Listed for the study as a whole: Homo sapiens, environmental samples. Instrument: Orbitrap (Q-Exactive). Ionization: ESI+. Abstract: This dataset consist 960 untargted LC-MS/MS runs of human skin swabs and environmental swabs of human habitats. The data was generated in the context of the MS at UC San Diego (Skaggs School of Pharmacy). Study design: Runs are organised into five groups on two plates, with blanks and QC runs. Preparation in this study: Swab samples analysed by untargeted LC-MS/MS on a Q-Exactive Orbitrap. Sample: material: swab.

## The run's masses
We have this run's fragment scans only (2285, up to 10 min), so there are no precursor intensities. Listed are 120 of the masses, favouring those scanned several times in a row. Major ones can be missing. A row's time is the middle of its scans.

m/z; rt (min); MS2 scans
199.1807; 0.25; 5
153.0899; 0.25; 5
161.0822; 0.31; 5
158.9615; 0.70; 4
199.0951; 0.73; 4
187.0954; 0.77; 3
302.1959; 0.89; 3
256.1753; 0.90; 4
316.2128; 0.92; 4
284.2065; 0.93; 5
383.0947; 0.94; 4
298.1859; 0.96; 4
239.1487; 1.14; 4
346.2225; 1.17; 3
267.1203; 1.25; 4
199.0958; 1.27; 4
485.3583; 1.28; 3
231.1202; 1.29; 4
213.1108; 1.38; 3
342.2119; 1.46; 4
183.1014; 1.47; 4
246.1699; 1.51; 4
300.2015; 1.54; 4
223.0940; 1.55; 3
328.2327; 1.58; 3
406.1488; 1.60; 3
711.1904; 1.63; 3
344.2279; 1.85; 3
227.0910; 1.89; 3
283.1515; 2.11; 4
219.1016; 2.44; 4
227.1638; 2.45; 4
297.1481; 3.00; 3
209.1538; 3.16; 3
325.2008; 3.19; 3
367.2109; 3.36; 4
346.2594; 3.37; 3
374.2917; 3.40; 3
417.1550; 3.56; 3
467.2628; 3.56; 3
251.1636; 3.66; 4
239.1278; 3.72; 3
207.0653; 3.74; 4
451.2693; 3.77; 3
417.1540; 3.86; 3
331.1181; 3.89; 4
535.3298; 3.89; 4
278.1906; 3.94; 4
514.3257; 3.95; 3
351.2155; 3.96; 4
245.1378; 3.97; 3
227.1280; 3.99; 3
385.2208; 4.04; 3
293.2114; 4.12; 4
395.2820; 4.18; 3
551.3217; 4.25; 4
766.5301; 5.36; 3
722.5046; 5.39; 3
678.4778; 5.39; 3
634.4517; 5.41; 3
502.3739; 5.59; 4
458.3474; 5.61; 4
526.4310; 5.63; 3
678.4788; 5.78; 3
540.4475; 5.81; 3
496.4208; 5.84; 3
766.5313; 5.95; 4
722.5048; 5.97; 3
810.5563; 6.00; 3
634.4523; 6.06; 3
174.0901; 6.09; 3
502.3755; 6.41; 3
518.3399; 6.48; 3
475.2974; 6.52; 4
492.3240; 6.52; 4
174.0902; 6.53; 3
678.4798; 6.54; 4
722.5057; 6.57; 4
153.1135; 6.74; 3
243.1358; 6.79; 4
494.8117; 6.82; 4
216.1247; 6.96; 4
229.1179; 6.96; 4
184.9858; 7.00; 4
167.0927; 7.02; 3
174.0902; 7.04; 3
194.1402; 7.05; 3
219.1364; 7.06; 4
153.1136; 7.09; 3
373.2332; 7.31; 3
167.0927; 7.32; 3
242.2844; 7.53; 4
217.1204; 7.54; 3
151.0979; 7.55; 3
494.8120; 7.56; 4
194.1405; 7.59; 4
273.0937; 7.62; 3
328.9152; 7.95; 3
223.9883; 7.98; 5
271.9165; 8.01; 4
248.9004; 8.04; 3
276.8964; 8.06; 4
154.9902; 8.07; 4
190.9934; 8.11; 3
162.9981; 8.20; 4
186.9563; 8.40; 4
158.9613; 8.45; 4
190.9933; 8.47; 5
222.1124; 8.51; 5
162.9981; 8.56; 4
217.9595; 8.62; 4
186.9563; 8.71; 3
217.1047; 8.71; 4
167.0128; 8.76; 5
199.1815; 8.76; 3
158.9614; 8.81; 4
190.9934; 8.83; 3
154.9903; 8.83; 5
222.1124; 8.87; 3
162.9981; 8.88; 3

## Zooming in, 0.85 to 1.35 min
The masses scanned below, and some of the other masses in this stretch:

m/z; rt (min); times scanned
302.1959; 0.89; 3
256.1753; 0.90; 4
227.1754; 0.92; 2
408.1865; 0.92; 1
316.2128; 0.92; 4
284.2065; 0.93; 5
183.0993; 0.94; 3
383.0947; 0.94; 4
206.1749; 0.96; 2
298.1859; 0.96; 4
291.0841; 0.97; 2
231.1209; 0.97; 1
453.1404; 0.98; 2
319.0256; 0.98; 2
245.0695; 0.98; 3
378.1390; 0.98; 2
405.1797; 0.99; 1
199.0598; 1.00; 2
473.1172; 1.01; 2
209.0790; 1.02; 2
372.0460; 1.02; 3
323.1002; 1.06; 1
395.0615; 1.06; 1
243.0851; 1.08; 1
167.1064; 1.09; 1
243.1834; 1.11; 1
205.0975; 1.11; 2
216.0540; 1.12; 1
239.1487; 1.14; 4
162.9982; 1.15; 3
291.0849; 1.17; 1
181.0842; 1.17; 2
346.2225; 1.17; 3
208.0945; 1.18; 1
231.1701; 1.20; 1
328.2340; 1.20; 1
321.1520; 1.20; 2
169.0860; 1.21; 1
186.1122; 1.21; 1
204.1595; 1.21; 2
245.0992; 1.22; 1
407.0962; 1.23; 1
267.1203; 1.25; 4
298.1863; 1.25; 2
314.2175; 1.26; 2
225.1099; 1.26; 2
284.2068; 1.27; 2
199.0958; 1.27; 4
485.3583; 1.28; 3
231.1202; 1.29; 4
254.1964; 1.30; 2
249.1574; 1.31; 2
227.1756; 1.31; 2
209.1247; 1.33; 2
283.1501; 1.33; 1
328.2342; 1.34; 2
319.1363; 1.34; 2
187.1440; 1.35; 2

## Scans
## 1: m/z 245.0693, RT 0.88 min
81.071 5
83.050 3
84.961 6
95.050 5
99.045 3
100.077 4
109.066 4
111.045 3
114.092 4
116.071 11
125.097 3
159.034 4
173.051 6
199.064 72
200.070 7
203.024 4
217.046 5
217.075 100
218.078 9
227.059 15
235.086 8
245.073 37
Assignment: Likely metal adduct ion. Estimated probability 0.85.

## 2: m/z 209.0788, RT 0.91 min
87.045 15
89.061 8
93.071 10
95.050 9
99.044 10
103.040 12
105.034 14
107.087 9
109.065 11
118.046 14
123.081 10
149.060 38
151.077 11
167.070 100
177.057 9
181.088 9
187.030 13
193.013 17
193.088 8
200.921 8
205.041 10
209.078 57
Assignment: Tentative composition C9H14NaO4+. This scan alone may not settle the call. Estimated probability 0.72.
Peak formulas, by exact mass: 87.045: C4H7O2+ | 99.044: C5H7O2+ | 105.034: C7H5O+ | 109.065: C7H9O+ | 149.060: C9H9O2+ | 167.070: C9H11O3+ | 209.078: C9H14NaO4+ (precursor)

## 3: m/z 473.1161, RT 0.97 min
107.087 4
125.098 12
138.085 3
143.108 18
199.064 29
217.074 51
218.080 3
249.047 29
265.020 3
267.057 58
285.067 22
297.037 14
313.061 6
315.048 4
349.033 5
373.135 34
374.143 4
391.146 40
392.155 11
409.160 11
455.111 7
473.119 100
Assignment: Tentative composition C20H22N2NaO10+. This ion alone may not settle the call. Estimated probability 0.69.
Peak formulas, by exact mass: 217.074: C13H10N2Na+ | 265.020: C8H9O10+ | 473.119: C20H22N2NaO10+ (precursor)

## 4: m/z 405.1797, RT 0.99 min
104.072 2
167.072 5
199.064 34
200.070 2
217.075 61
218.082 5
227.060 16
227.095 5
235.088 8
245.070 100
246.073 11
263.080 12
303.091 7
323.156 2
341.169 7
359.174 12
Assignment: Tentative formulas, best first: C16H29N4O6S+, score 0.29. Precursor loses CH2O2 to 359.174.

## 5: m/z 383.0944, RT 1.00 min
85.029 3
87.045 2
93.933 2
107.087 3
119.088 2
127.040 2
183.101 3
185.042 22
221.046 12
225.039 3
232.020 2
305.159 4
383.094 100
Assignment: Likely formula C15H20O10 ([M+Na]+, ion C15H20NaO10+). Estimated probability 0.88.
Ranked candidates for C15H20O10 [M+Na]+: COc1cc(C(=O)O)cc(CO)c1OC1OC(CO)C(O)C(O)C1O (0.07) | Glucosyringic acid, COc1cc(C(=O)O)cc(OC)c1OC1OC(CO)C(O)C(O)C1O (0.07) | Benzoic acid + 1O, 2MeO, O-Hex, COc1cc(C(=O)OC2OC(CO)C(O)C(O)C2O)cc(OC)c1O (0.04) | COc1cc(OC)c(OC2OC(CO)C(O)C(O)C2O)c(C(=O)O)c1 (0.03) | not listed (0.79)
Peak formulas, by exact mass: 85.029: C4H5O2+ | 87.045: C4H7O2+ | 107.087: C8H11+ | 183.101: C10H15O3+ | 185.042: C6H10NaO5+ | 221.046: C11H9O5+ | 225.039: C10H9O6+ | 383.094: C15H20NaO10+ (precursor)

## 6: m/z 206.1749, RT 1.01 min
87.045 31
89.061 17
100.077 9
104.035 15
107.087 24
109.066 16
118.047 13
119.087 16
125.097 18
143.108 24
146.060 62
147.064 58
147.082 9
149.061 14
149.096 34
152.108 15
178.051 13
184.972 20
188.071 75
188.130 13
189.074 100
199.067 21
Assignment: Tentative composition C10H24NO3+. Much of the strong signal is not assigned to this ion.

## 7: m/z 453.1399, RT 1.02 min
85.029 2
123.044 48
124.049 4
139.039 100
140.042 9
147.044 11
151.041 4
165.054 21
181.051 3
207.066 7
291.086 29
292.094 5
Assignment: [M+H]+ of C21H24O11; a weak lead is Catechin 7-O-glucopyranoside, OCC1OC(Oc2cc(O)c3c(c2)OC(c2ccc(O)c(O)c2)C(O)C3)C(O)C(O)C1O or something close to it. Estimated probability 0.50. Likely class: Flavonoids.
Peak formulas, by exact mass: 123.044: C7H7O2+ | 139.039: C7H7O3+ | 147.044: C9H7O2+ | 165.054: C9H9O3+ | 207.066: C11H11O4+ | 291.086: C15H15O6+

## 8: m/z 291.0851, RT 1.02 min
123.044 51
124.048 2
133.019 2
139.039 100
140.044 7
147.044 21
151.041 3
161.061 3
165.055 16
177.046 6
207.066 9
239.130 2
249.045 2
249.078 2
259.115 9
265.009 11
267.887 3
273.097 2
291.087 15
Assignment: [M+H]+ of C15H14O6, probably epicatechin, Oc1cc(O)c2c(c1)OC(c1ccc(O)c(O)c1)C(O)C2. Estimated probability 0.81. Likely class: Flavonoids.
Ranked candidates for C15H14O6 [M+H]+: epicatechin, Oc1cc(O)c2c(c1)OC(c1ccc(O)c(O)c1)C(O)C2 (0.81) | not listed (0.19)
Peak formulas, by exact mass: 123.044: C7H7O2+ | 139.039: C7H7O3+ | 147.044: C9H7O2+ | 165.055: C9H9O3+ | 207.066: C11H11O4+ (loss of C4H4O2) | 291.087: C15H15O6+ (precursor)

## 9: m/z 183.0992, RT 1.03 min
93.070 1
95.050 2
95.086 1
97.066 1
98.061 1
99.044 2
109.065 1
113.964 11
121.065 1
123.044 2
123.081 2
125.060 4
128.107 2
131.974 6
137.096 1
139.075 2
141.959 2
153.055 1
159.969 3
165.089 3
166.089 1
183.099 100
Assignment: The ion is C6H11N6O+.

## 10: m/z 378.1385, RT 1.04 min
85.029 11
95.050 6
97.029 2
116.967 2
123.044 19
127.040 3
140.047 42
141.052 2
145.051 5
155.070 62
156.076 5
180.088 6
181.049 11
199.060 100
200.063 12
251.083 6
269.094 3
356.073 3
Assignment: Elutes with scan 5, and the two masses fit one molecule, C15H20O10, as [M+Na]+ there and [M+NH4]+ here. Glucosyringic acid, COc1cc(C(=O)O)cc(OC)c1OC1OC(CO)C(O)C(O)C1O or a close isomer (C15H20O10, [M+NH4]+). Estimated probability 0.94. Likely class: Tannins.
Ranked candidates for C15H20O10 [M+NH4]+: Glucosyringic acid, COc1cc(C(=O)O)cc(OC)c1OC1OC(CO)C(O)C(O)C1O (0.40) | Benzoic acid + 1O, 2MeO, O-Hex, COc1cc(C(=O)OC2OC(CO)C(O)C(O)C2O)cc(OC)c1O (0.12) | not listed (0.48)
Peak formulas, by exact mass: 85.029: C4H5O2+ | 123.044: C7H7O2+ | 140.047: C7H8O3+• | 155.070: C8H11O3+ | 181.049: C9H9O4+ | 199.060: C9H11O5+

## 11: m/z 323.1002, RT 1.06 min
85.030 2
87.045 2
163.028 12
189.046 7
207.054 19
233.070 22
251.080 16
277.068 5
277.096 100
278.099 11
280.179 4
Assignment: Likely metal adduct ion. Estimated probability 0.51.

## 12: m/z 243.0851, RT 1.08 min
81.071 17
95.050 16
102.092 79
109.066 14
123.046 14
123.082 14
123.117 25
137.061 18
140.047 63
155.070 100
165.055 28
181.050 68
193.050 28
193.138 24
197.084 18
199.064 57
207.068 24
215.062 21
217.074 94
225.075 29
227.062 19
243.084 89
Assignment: Precursor loses H2O to 225.075.

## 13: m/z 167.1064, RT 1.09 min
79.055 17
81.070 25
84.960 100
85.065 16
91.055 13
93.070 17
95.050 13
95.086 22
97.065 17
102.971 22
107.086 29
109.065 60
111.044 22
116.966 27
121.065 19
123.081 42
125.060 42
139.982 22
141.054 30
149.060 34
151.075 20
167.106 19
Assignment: Likely formula C10H14O2 ([M+H]+, ion C10H15O2+). Estimated probability 0.91.
Peak formulas, by exact mass: 79.055: C6H7+ (loss of C4H8O2) | 81.070: C6H9+ (loss of C4H6O2) | 85.065: C5H9O+ (loss of C5H6O) | 91.055: C7H7+ (loss of C3H8O2) | 93.070: C7H9+ (loss of C3H6O2) | 95.050: C6H7O+ (loss of C4H8O) | 95.086: C7H11+ (loss of C3H4O2) | 97.065: C6H9O+ (loss of C4H6O) | 107.086: C8H11+ (loss of C2H4O2) | 109.065: C7H9O+ (loss of C3H6O) | 111.044: C6H7O2+ (loss of C4H8) | 121.065: C8H9O+ (loss of C2H6O) | 125.060: C7H9O2+ (loss of C3H6) | 151.075: C9H11O2+ (loss of CH4) | 167.106: C10H15O2+ (precursor)

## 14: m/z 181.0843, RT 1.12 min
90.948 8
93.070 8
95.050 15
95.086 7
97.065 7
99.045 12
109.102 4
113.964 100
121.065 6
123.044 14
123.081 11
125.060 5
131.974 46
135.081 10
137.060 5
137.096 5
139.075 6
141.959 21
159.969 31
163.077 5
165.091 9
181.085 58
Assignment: Tentative composition C8H14NaO3+. This ion alone may not settle the call. Much of the strong signal is not assigned to this ion.

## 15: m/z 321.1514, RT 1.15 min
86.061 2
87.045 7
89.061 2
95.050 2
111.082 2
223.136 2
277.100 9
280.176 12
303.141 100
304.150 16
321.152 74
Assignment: Tentative formulas, best first: C18H25O3S+, score 0.22. Precursor loses H2O to 303.141.

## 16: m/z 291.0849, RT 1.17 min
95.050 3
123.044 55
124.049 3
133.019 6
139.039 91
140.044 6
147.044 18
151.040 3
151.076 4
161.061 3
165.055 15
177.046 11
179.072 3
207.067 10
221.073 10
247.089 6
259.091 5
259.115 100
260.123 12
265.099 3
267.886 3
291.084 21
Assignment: [M+H]+ of C15H14O6, probably epicatechin, Oc1cc(O)c2c(c1)OC(c1ccc(O)c(O)c1)C(O)C2. Estimated probability 0.81. Likely class: Flavonoids.
Ranked candidates for C15H14O6 [M+H]+: epicatechin, Oc1cc(O)c2c(c1)OC(c1ccc(O)c(O)c1)C(O)C2 (0.81) | Oc1cc(O)c(CC2OC2c2ccc(O)c(O)c2)c(O)c1 (0.03) | not listed (0.16)
Peak formulas, by exact mass: 123.044: C7H7O2+ | 139.039: C7H7O3+ | 147.044: C9H7O2+ | 151.076: C9H11O2+ | 165.055: C9H9O3+ | 291.084: C15H15O6+ (precursor)

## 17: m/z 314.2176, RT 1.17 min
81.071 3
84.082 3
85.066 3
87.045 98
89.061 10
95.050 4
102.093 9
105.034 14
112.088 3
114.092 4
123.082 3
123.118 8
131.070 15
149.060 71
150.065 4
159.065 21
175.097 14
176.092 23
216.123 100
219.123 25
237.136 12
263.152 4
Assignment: Tentative composition C13H32NO7+. This scan alone may not settle the call. Estimated probability 0.65.
Peak formulas, by exact mass: 87.045: C4H7O2+ | 105.034: C7H5O+ | 131.070: C6H11O3+ | 149.060: C9H9O2+ | 159.065: C7H11O4+ | 216.123: C10H18NO4+ | 219.123: C10H19O5+

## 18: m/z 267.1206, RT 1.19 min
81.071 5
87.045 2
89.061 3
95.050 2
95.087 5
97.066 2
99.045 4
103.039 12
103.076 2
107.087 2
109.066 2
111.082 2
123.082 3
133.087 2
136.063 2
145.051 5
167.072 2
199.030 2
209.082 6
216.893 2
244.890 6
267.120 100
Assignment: Tentative composition C12H20NaO5+. This scan alone may not settle the call.

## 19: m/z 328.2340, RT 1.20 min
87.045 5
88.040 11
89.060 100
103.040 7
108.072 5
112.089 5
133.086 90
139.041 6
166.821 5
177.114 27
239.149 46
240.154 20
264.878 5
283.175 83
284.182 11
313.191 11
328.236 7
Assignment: Tentatively CCOCCOCCOCCOCCOCCOCCO (C14H30O7, [M+NH4]+). Estimated probability 0.60. Likely class: Organooxygen compounds.
Ranked candidates for C14H30O7 [M+NH4]+: CCOCCOCCOCCOCCOCCOCCO (0.60) | not listed (0.40)
Peak formulas, by exact mass: 87.045: C4H7O2+ | 89.060: C4H9O2+ | 239.149: C10H23O6+ (loss of C4H11NO) | 283.175: C12H27O7+ (loss of C2H7N) | 328.236: C14H34NO7+ (precursor)

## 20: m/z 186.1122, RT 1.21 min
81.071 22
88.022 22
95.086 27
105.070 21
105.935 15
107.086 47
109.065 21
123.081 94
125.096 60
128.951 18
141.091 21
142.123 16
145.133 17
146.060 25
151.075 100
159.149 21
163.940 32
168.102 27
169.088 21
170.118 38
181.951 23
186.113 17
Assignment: The ion is C9H16NO3+. Estimated probability 0.99.
Peak formulas, by exact mass: 81.071: C6H9+ | 95.086: C7H11+ (loss of C2H5NO3) | 105.070: C8H9+ | 107.086: C8H11+ (loss of CH5NO3) | 109.065: C7H9O+ (loss of C2H7NO2) | 141.091: C8H13O2+ (loss of CH3NO) | 142.123: C8H16NO+ (loss of CO2) | 151.075: C9H11O2+ (loss of H2O + NH3) | 168.102: C9H14NO2+ (loss of H2O) | 186.113: C9H16NO3+ (precursor)

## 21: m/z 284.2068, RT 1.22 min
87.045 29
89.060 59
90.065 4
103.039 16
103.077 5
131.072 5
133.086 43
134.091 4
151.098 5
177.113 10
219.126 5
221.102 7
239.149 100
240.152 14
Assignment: Tentatively 3,6,9,12,15-Pentaoxaheptadecan-1-ol, CCOCCOCCOCCOCCOCCO (C12H26O6, [M+NH4]+). Estimated probability 0.53. Likely class: Organooxygen compounds.
Ranked candidates for C12H26O6 [M+NH4]+: 3,6,9,12,15-Pentaoxaheptadecan-1-ol, CCOCCOCCOCCOCCOCCO (0.53) | not listed (0.47)
Peak formulas, by exact mass: 87.045: C4H7O2+ | 89.060: C4H9O2+ | 103.039: C4H7O3+ | 239.149: C10H23O6+ (loss of C2H7N)

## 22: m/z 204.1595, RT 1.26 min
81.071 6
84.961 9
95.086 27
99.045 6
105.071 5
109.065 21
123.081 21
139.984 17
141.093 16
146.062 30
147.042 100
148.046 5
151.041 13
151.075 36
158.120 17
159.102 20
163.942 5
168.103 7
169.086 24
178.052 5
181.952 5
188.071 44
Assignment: Tentative composition C10H22NO3+. This scan alone may not settle the call. Much of the strong signal is not assigned to this ion.

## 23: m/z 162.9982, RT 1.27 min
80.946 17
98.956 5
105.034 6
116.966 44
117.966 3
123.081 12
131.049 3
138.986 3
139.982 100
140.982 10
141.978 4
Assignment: Likely inorganic or metal-containing ion. Estimated probability 0.80.

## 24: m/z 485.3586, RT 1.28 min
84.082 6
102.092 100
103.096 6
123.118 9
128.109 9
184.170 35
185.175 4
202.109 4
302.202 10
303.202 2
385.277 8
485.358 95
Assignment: [M+H]+ of C26H48N2O6; a weak lead is CC1(C)CC(OC(=O)CCC(=O)OC2CC(C)(C)N(CCO)C(C)(C)C2)CC(C)(C)N1CCO or something close to it. This scan alone may not settle the call. Estimated probability 0.52.
Ranked candidates for C26H48N2O6 [M+H]+: CC1(C)CC(OC(=O)CCC(=O)OC2CC(C)(C)N(CCO)C(C)(C)C2)CC(C)(C)N1CCO (0.32) | CCON1C(C)(C)CC(OC(=O)CCC(=O)OC2CC(C)(C)N(OCC)C(C)(C)C2)CC1(C)C (0.05) | not listed (0.63)
Peak formulas, by exact mass: 102.092: C5H12NO+ | 184.170: C11H22NO+ | 485.358: C26H49N2O6+ (precursor)

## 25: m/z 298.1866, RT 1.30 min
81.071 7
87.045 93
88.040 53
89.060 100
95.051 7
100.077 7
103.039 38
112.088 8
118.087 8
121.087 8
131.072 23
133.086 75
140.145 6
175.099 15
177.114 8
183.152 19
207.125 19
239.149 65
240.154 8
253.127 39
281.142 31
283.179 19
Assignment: Tentative composition C12H28NO7+. Estimated probability 0.80.
Peak formulas, by exact mass: 87.045: C4H7O2+ | 89.060: C4H9O2+ | 103.039: C4H7O3+ | 207.125: C12H17NO2+• | 239.149: C10H23O6+ (loss of C2H5NO) | 253.127: C10H21O7+ (loss of C2H7N)

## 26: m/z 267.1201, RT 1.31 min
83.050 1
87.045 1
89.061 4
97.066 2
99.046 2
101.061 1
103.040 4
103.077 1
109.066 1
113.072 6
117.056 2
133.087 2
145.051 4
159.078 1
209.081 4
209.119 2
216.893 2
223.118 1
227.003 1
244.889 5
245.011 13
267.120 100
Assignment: Tentative composition C12H20NaO5+. This scan alone may not settle the call.

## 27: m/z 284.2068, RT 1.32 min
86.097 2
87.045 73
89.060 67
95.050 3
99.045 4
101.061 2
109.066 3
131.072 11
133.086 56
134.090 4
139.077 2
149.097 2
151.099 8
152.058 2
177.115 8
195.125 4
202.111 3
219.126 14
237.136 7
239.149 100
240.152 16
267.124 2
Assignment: Tentative composition C12H30NO6+. Estimated probability 0.63.
Ranked candidates for C12H26O6 [M+NH4]+: 3,6,9,12,15-Pentaoxaheptadecan-1-ol, CCOCCOCCOCCOCCOCCO (0.18) | CCOC(COCCOCCOCCO)OCC (in silico) (0.03) | not listed (0.79)
Peak formulas, by exact mass: 87.045: C4H7O2+ | 89.060: C4H9O2+ | 239.149: C10H23O6+ (loss of C2H7N)

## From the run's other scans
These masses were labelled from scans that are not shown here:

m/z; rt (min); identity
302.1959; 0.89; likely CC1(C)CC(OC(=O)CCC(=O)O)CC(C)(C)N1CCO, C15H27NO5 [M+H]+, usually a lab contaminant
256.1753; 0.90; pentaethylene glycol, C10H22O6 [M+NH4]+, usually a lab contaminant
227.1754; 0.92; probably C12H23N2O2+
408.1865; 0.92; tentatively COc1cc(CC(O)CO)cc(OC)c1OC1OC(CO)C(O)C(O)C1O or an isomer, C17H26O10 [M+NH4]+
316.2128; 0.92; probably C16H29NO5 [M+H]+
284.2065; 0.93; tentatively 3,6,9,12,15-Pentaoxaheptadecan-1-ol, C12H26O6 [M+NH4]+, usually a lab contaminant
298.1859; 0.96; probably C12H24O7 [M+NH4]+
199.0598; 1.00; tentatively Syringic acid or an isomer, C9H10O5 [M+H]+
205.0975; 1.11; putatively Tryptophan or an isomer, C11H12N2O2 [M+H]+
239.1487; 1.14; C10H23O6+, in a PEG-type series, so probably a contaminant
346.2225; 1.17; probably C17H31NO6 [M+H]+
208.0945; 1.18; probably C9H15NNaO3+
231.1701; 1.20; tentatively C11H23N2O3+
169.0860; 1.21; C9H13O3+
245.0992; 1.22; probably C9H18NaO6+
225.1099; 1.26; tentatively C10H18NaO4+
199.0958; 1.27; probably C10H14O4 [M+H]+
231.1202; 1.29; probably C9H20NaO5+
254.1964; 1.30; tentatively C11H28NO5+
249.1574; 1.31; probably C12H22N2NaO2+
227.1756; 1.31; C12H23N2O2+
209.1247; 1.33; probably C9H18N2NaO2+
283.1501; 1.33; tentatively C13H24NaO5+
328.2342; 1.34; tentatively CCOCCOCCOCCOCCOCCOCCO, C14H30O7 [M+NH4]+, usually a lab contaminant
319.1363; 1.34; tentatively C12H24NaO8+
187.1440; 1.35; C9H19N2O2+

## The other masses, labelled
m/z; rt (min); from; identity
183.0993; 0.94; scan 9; probably C6H11N6O+
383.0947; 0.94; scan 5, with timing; probably [M+Na]+ of the molecule that gives 378.1390 (Glucosyringic acid or an isomer)
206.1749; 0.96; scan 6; tentatively C10H24NO3+ (the spectrum may be mixed)
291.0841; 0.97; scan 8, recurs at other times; likely epicatechin, C15H14O6 [M+H]+ (perhaps background, or a peak's tail)
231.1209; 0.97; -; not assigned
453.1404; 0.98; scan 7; tentatively Catechin 7-O-glucopyranoside or an isomer, C21H24O11 [M+H]+
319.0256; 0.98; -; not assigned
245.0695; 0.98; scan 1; probably a metal adduct ion
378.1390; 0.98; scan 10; Glucosyringic acid or an isomer, C15H20O10 [M+NH4]+
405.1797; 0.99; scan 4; not assigned
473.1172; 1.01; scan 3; tentatively C20H22N2NaO10+
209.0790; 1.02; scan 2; tentatively C9H14NaO4+
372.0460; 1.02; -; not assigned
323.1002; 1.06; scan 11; probably a metal adduct ion
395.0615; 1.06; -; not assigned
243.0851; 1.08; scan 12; not assigned
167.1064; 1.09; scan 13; probably C10H14O2 [M+H]+
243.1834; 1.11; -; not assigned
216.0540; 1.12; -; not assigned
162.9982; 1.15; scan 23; probably an inorganic or metal-containing ion
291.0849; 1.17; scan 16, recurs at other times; likely epicatechin, C15H14O6 [M+H]+ (perhaps background, or a peak's tail)
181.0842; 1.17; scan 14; tentatively C8H14NaO3+ (the spectrum may be mixed)
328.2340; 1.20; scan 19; tentatively CCOCCOCCOCCOCCOCCOCCO, C14H30O7 [M+NH4]+, usually a lab contaminant
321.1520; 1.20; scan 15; not assigned
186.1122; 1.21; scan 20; C9H16NO3+
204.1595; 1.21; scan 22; tentatively C10H22NO3+ (the spectrum may be mixed)
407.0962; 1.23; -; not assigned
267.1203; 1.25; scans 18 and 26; tentatively C12H20NaO5+
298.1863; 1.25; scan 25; tentatively C12H28NO7+
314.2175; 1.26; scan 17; tentatively C13H32NO7+
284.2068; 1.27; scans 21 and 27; tentatively 3,6,9,12,15-Pentaoxaheptadecan-1-ol, C12H26O6 [M+NH4]+, usually a lab contaminant
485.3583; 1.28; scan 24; tentatively CC1(C)CC(OC(=O)CCC(=O)OC2CC(C)(C)N(CCO)C(C)(C)C2)CC(C)(C)N1CCO or an isomer, C26H48N2O6 [M+H]+, usually a lab contaminant

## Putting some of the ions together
- At 0.98 min, 2 masses probably come from one molecule, Glucosyringic acid or an isomer (C15H20O10): 378.1390 [M+NH4]+ and 383.0947 [M+Na]+.